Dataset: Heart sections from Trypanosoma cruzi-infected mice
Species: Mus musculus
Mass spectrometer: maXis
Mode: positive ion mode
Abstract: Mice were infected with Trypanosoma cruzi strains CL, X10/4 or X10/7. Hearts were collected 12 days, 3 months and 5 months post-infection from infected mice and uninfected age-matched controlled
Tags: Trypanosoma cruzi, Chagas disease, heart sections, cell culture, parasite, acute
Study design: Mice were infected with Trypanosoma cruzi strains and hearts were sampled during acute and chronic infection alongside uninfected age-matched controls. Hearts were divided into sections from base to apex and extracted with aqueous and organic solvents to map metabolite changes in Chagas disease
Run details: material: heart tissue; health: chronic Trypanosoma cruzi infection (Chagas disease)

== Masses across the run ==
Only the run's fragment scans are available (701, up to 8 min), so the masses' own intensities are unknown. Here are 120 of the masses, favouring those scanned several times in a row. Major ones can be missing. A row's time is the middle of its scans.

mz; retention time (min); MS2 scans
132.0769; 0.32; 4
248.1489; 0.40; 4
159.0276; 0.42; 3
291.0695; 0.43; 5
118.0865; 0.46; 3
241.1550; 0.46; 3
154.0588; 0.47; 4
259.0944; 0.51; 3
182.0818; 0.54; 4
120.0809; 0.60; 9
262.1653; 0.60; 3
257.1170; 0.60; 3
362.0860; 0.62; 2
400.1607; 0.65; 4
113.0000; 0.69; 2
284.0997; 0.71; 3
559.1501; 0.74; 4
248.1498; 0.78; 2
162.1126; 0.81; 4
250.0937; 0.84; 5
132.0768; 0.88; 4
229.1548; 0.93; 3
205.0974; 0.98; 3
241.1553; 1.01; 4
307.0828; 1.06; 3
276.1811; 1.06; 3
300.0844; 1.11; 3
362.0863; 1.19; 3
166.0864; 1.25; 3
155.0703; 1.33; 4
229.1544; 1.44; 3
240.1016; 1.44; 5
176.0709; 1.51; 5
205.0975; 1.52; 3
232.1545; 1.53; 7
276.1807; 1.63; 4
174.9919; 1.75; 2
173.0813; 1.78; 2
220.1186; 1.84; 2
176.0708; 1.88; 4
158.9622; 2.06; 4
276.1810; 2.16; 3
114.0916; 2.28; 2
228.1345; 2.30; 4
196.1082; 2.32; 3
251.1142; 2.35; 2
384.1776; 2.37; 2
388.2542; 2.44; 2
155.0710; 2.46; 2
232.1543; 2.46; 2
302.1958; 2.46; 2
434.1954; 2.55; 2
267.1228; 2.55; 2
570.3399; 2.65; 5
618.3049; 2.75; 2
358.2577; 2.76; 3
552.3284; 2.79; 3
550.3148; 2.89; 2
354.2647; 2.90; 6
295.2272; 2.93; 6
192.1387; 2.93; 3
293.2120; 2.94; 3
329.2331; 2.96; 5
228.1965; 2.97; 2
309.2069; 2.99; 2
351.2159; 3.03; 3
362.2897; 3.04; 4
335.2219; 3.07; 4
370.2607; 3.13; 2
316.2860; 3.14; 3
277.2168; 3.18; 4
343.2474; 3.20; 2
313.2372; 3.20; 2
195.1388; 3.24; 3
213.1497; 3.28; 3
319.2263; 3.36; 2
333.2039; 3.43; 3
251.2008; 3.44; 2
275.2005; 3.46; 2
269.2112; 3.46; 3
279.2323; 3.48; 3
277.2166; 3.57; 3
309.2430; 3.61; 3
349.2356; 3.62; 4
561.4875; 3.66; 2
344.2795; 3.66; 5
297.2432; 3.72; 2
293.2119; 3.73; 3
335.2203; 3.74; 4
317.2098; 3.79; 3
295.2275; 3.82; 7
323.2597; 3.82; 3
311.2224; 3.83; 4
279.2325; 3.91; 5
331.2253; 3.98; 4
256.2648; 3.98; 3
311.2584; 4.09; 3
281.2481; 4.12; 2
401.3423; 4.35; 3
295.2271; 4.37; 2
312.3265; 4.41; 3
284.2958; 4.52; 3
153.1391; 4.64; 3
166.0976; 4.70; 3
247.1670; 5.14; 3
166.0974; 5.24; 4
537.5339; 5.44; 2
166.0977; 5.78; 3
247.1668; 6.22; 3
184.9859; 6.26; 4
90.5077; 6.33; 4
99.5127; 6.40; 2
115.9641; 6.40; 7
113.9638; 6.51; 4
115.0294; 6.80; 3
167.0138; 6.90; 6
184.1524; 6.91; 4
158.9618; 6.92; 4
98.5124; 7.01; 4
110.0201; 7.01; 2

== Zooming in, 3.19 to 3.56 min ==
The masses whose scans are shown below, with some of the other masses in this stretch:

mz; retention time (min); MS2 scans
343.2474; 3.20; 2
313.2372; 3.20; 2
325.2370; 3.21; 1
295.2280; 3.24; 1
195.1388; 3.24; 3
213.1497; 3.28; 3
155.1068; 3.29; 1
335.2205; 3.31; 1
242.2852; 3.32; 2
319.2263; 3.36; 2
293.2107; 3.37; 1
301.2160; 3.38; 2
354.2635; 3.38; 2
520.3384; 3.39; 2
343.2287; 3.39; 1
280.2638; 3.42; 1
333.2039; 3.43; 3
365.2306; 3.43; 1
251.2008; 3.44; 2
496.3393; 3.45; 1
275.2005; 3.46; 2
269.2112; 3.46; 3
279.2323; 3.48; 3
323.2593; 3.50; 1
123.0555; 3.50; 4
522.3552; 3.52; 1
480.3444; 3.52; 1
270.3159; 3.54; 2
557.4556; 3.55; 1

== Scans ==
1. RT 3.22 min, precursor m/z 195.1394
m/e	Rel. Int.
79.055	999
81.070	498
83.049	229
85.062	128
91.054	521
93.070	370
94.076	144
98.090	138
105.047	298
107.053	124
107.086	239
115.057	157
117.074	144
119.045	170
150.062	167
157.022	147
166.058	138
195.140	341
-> Ion formula C12H19O2+; adduct and structure open. Estimated probability 0.99.
Structure candidates for C12H18O2 [M+H]+, most likely first:
  Sedanolide, CCCCC1OC(=O)C2=CCCCC21 (0.33)
  something else (0.67)
Peaks:
  79.055 C6H7+
  81.070 C6H9+
  83.049 C5H7O+
  91.054 C7H7+
  93.070 C7H9+
  107.086 C8H11+
  195.140 C12H19O2+ precursor

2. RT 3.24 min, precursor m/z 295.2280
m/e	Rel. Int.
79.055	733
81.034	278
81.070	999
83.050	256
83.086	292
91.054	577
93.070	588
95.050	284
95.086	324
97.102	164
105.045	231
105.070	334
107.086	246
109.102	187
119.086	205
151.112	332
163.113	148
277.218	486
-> Tentative composition C18H31O3+. Estimated probability 0.80.
Peaks:
  79.055 C6H7+
  81.034 C5H5O+
  81.070 C6H9+
  83.050 C5H7O+
  83.086 C6H11+
  91.054 C7H7+
  93.070 C7H9+
  95.050 C6H7O+
  95.086 C7H11+
  97.102 C7H13+
  105.070 C8H9+
  107.086 C8H11+
  109.102 C8H13+
  119.086 C9H11+
  151.112 C10H15O+
  163.113 C11H15O+
  277.218 C18H29O2+

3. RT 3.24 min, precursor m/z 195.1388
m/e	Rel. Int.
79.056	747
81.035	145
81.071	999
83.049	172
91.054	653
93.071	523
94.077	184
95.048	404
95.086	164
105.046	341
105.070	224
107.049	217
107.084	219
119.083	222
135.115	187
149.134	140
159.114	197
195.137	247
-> Ion formula C12H19O2+; adduct and structure open. Estimated probability 1.00.
Peaks:
  79.056 C6H7+
  81.035 C5H5O+
  81.071 C6H9+
  83.049 C5H7O+
  91.054 C7H7+
  93.071 C7H9+
  95.048 C6H7O+
  95.086 C7H11+
  105.070 C8H9+
  107.049 C7H7O+
  107.084 C8H11+
  149.134 C11H17+
  195.137 C12H19O2+ precursor

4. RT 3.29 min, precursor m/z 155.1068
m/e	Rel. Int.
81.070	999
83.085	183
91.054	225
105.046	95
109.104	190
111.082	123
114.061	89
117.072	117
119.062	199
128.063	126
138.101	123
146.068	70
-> Ion C9H15O2+, likely [M+H]+ of C9H14O2; structure open. Estimated probability 0.84.
Peaks:
  81.070 C6H9+
  83.085 C6H11+
  91.054 C7H7+
  111.082 C7H11O+

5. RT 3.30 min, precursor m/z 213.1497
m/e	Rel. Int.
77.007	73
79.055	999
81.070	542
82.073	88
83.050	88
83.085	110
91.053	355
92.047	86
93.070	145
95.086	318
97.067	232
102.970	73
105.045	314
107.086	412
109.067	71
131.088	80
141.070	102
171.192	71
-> Ion formula C12H21O3+; adduct and structure open. Estimated probability 0.99.
Peaks:
  79.055 C6H7+
  81.070 C6H9+
  83.050 C5H7O+
  83.085 C6H11+
  91.053 C7H7+
  93.070 C7H9+
  95.086 C7H11+
  107.086 C8H11+

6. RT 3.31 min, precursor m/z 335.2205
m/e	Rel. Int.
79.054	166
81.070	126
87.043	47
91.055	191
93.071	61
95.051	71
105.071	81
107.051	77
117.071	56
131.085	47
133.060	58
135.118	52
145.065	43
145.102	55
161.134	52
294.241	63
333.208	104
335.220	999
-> Ion formula C20H31O4+; adduct and structure open. This scan alone may not settle the call. Estimated probability 0.96.
Peaks:
  79.054 C6H7+
  81.070 C6H9+
  87.043 C4H7O2+
  91.055 C7H7+
  93.071 C7H9+
  95.051 C6H7O+
  105.071 C8H9+
  117.071 C9H9+
  131.085 C10H11+
  135.118 C10H15+
  145.065 C10H9O+
  145.102 C11H13+
  161.134 C12H17+
  335.220 C20H31O4+ precursor

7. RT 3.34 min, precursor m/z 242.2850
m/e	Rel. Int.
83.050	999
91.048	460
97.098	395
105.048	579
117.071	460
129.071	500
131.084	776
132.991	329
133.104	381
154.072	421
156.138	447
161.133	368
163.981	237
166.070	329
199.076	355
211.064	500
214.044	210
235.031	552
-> No formula scored well. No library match.

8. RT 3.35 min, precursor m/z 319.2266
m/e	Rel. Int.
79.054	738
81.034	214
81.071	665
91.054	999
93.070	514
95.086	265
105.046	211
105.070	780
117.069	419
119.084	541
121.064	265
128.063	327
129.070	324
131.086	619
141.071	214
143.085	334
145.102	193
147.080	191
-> Ion formula C20H31O3+; adduct and structure open. Estimated probability 1.00.
Peaks:
  79.054 C6H7+
  81.034 C5H5O+
  81.071 C6H9+
  91.054 C7H7+
  93.070 C7H9+
  95.086 C7H11+
  105.070 C8H9+
  117.069 C9H9+
  119.084 C9H11+
  121.064 C8H9O+
  129.070 C10H9+
  131.086 C10H11+
  141.071 C11H9+
  143.085 C11H11+
  145.102 C11H13+
  147.080 C10H11O+

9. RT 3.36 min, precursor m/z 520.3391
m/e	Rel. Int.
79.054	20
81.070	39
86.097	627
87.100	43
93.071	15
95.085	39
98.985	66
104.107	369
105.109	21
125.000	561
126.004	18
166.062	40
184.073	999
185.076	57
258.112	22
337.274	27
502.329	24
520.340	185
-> Lipid: LPC 18:2 (C26H50NO7P, [M+H]+).
Peaks:
  86.097 C5H12N+
  98.985 H4O4P+
  104.107 C5H14NO+
  125.000 C2H6O4P+
  166.062 C5H13NO3P+
  184.073 C5H15NO4P+
  520.340 C26H51NO7P+ precursor

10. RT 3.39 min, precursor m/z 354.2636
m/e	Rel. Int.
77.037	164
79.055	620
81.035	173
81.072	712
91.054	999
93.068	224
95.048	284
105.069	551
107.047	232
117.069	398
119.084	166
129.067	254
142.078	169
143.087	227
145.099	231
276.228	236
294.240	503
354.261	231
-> Ion formula C20H36NO4+; adduct and structure open. Estimated probability 1.00.
Peaks:
  77.037 C6H5+
  79.055 C6H7+
  81.035 C5H5O+
  81.072 C6H9+
  91.054 C7H7+
  93.068 C7H9+
  95.048 C6H7O+
  105.069 C8H9+
  117.069 C9H9+
  119.084 C9H11+
  143.087 C11H11+
  354.261 C20H36NO4+ precursor

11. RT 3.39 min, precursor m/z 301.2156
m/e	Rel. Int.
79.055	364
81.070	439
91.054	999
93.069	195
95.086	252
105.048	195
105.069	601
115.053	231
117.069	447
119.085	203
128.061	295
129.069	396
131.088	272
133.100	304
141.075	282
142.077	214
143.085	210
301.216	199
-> Ion formula C20H29O2+; adduct and structure open. Estimated probability 1.00.
Peaks:
  79.055 C6H7+
  81.070 C6H9+
  91.054 C7H7+
  93.069 C7H9+
  95.086 C7H11+
  105.069 C8H9+
  115.053 C9H7+
  117.069 C9H9+
  119.085 C9H11+
  129.069 C10H9+
  133.100 C10H13+
  143.085 C11H11+
  301.216 C20H29O2+ precursor

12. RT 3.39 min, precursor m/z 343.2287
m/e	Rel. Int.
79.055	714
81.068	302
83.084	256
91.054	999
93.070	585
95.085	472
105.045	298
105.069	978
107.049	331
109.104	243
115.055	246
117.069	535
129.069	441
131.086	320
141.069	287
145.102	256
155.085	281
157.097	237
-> Ion formula C22H31O3+; adduct and structure open. Estimated probability 1.00.
Peaks:
  79.055 C6H7+
  83.084 C6H11+
  91.054 C7H7+
  93.070 C7H9+
  95.085 C7H11+
  105.069 C8H9+
  107.049 C7H7O+
  115.055 C9H7+
  117.069 C9H9+
  129.069 C10H9+
  131.086 C10H11+
  141.069 C11H9+
  145.102 C11H13+
  155.085 C12H11+

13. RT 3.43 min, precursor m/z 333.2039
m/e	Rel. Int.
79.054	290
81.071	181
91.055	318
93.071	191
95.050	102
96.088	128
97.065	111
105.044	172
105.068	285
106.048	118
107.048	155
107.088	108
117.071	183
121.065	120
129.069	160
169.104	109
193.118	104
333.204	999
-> Tentative composition C20H29O4+.

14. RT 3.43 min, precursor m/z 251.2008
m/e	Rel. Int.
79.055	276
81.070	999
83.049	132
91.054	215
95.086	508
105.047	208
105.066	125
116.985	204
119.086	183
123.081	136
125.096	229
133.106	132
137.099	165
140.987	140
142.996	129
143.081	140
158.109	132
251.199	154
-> Ion formula C16H27O2+; adduct and structure open. Estimated probability 0.90.
Peaks:
  79.055 C6H7+
  81.070 C6H9+
  83.049 C5H7O+
  91.054 C7H7+
  95.086 C7H11+
  119.086 C9H11+
  123.081 C8H11O+
  125.096 C8H13O+
  251.199 C16H27O2+ precursor

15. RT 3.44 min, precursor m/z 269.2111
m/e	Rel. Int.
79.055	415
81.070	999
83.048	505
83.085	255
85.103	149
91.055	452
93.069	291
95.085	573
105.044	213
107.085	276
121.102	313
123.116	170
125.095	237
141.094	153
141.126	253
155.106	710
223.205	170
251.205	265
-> Ion formula C16H29O3+; adduct and structure open. Estimated probability 0.99.
Peaks:
  79.055 C6H7+
  81.070 C6H9+
  83.048 C5H7O+
  83.085 C6H11+
  85.103 C6H13+
  91.055 C7H7+
  93.069 C7H9+
  95.085 C7H11+
  107.085 C8H11+
  121.102 C9H13+
  123.116 C9H15+
  125.095 C8H13O+
  141.126 C9H17O+
  155.106 C9H15O2+
  223.205 C15H27O+

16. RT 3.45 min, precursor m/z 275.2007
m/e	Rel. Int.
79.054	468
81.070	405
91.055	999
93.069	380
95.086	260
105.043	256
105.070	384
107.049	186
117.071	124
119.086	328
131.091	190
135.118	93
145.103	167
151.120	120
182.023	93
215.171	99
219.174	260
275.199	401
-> Ion formula C18H27O2+; adduct and structure open. Estimated probability 1.00.
Peaks:
  79.054 C6H7+
  81.070 C6H9+
  91.055 C7H7+
  93.069 C7H9+
  95.086 C7H11+
  105.070 C8H9+
  107.049 C7H7O+
  117.071 C9H9+
  119.086 C9H11+
  135.118 C10H15+
  219.174 C15H23O+
  275.199 C18H27O2+ precursor

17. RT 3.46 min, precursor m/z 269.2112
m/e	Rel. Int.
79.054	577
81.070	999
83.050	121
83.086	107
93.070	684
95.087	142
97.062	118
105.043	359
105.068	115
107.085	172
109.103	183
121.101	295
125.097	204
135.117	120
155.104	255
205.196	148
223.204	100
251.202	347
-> Ion formula C16H29O3+; adduct and structure open. Estimated probability 0.99.
Peaks:
  79.054 C6H7+
  81.070 C6H9+
  83.050 C5H7O+
  83.086 C6H11+
  93.070 C7H9+
  95.087 C7H11+
  107.085 C8H11+
  121.101 C9H13+
  125.097 C8H13O+
  135.117 C10H15+
  205.196 C15H25+
  223.204 C15H27O+
  251.202 C16H27O2+

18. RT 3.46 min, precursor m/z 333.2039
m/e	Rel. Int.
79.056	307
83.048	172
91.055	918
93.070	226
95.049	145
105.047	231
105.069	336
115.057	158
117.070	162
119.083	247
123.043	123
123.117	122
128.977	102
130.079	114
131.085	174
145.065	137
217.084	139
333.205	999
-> Ion C20H29O4+, likely [M+H]+ of C20H28O4; structure open. This scan alone may not settle the call. Estimated probability 0.72.
Peaks:
  79.056 C6H7+
  83.048 C5H7O+
  91.055 C7H7+
  93.070 C7H9+
  95.049 C6H7O+
  105.069 C8H9+
  117.070 C9H9+
  123.043 C7H7O2+
  123.117 C9H15+
  131.085 C10H11+
  145.065 C10H9O+
  333.205 C20H29O4+ precursor

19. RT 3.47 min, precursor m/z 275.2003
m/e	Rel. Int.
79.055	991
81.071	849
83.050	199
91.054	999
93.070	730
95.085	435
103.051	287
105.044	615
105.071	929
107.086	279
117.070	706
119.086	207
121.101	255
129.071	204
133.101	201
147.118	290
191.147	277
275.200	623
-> Ion formula C18H27O2+; adduct and structure open. Estimated probability 1.00.
Structure candidates for C18H26O2 [M+H]+, most likely first:
  Nandrolone, CC12CCC3C4CCC(=O)C=C4CCC3C1CCC2O (0.14)
  something else (0.86)
Peaks:
  79.055 C6H7+
  81.071 C6H9+
  83.050 C5H7O+
  91.054 C7H7+
  93.070 C7H9+
  95.085 C7H11+
  105.071 C8H9+
  107.086 C8H11+
  117.070 C9H9+
  119.086 C9H11+
  121.101 C9H13+
  129.071 C10H9+
  133.101 C10H13+
  147.118 C11H15+
  275.200 C18H27O2+ precursor

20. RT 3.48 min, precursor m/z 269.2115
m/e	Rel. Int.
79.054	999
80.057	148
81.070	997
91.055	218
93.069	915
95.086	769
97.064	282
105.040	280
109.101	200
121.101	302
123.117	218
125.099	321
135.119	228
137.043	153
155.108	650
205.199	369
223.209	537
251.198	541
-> Ion formula C16H29O3+; adduct and structure open. Estimated probability 0.99.
Peaks:
  79.054 C6H7+
  81.070 C6H9+
  91.055 C7H7+
  93.069 C7H9+
  95.086 C7H11+
  97.064 C6H9O+
  109.101 C8H13+
  121.101 C9H13+
  123.117 C9H15+
  135.119 C10H15+
  155.108 C9H15O2+

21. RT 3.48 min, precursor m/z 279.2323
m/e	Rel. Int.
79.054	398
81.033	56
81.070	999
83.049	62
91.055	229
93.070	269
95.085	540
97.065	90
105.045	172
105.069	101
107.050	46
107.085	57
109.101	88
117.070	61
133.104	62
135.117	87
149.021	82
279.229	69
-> Ion formula C18H31O2+; adduct and structure open. Estimated probability 1.00.
Peaks:
  79.054 C6H7+
  81.033 C5H5O+
  81.070 C6H9+
  83.049 C5H7O+
  91.055 C7H7+
  93.070 C7H9+
  95.085 C7H11+
  97.065 C6H9O+
  105.069 C8H9+
  107.085 C8H11+
  109.101 C8H13+
  117.070 C9H9+
  135.117 C10H15+
  279.229 C18H31O2+ precursor

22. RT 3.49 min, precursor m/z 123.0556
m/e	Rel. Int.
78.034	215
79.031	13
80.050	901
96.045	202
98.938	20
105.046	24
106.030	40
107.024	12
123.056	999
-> C6H6N2O, seen as [M+H]+; assigned to Nicotinamide, NC(=O)c1cccnc1. Estimated probability 0.90.
Structure candidates for C6H6N2O [M+H]+, most likely first:
  Nicotinamide, NC(=O)c1cccnc1 (0.90)
  something else (0.10)
Peaks:
  78.034 C5H4N+
  80.050 C5H6N+
  96.045 C5H6NO+
  106.030 C6H4NO+
  123.056 C6H7N2O+ precursor

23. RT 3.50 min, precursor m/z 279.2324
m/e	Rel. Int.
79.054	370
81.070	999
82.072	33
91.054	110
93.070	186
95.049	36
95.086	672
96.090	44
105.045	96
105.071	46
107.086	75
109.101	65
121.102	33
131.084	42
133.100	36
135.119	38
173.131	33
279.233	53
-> Probably FA 18:3, C18H30O2, as [M+H]+. Estimated probability 0.79.
Peaks:
  79.054 C6H7+
  81.070 C6H9+
  91.054 C7H7+
  93.070 C7H9+
  95.086 C7H11+
  105.071 C8H9+
  107.086 C8H11+
  109.101 C8H13+
  131.084 C10H11+
  279.233 C18H31O2+ precursor

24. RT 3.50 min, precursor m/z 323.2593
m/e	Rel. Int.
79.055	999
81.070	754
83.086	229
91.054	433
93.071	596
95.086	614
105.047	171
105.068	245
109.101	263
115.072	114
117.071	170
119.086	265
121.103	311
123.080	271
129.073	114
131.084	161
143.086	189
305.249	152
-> Ion formula C20H35O3+; adduct and structure open. Estimated probability 0.99.
Peaks:
  79.055 C6H7+
  81.070 C6H9+
  83.086 C6H11+
  91.054 C7H7+
  93.071 C7H9+
  95.086 C7H11+
  109.101 C8H13+
  117.071 C9H9+
  119.086 C9H11+
  121.103 C9H13+
  123.080 C8H11O+
  131.084 C10H11+
  143.086 C11H11+
  305.249 C20H33O2+

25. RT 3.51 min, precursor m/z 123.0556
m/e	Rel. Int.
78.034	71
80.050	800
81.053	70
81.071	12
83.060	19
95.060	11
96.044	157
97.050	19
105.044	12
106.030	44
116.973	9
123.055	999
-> C6H6N2O, seen as [M+H]+; assigned to Nicotinamide, NC(=O)c1cccnc1. Estimated probability 0.90. Class: Pyridines and derivatives.
Structure candidates for C6H6N2O [M+H]+, most likely first:
  Nicotinamide, NC(=O)c1cccnc1 (0.90)
  something else (0.10)
Peaks:
  78.034 C5H4N+
  80.050 C5H6N+
  96.044 C5H6NO+
  106.030 C6H4NO+
  123.055 C6H7N2O+ precursor

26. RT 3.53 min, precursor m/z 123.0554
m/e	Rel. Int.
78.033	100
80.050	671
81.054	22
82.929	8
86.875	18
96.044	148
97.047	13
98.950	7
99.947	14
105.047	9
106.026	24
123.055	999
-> C6H6N2O, seen as [M+H]+; assigned to Nicotinamide, NC(=O)c1cccnc1. Estimated probability 0.90.
Structure candidates for C6H6N2O [M+H]+, most likely first:
  Nicotinamide, NC(=O)c1cccnc1 (0.90)
  something else (0.10)
Peaks:
  78.033 C5H4N+
  80.050 C5H6N+
  96.044 C5H6NO+
  123.055 C6H7N2O+ precursor

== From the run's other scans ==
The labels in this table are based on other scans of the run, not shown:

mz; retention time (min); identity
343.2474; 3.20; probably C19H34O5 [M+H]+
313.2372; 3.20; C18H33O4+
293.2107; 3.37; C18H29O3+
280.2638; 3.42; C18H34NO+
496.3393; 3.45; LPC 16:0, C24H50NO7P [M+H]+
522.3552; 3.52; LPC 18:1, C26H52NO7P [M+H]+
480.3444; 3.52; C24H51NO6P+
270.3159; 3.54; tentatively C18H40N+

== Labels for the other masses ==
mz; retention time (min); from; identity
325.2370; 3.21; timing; probably [M+H-H2O]+ of the molecule that gives 343.2474 (C19H34O5)
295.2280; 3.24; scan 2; tentatively C18H31O3+
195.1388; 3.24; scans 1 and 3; C12H19O2+
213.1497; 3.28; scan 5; C12H21O3+
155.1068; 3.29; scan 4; probably C9H14O2 [M+H]+
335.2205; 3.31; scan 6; probably C20H31O4+
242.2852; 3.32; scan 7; unknown
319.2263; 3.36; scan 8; C20H31O3+
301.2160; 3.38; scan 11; C20H29O2+
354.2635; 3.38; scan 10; C20H36NO4+
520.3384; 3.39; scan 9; LPC 18:2, C26H50NO7P [M+H]+
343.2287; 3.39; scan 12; C22H31O3+
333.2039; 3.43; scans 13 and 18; probably C20H28O4 [M+H]+
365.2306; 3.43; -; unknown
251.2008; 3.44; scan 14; C16H27O2+
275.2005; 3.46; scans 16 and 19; C18H27O2+
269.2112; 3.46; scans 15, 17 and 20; C16H29O3+
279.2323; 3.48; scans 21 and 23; likely FA 18:3, C18H30O2 [M+H]+
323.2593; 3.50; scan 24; C20H35O3+
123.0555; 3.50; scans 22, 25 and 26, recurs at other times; Nicotinamide, C6H6N2O [M+H]+ (perhaps background, or a peak's tail)
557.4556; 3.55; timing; probably [2M+H]+ of the molecule that gives 279.2323 (likely FA 18:3)

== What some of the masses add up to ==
- At 3.20 min, 2 masses probably come from one molecule, C19H34O5: 343.2474 [M+H]+ and 325.2370 [M+H-H2O]+.
- At 3.48 min, 2 masses probably come from one molecule, likely FA 18:3 (C18H30O2): 279.2323 [M+H]+ and 557.4556 [2M+H]+.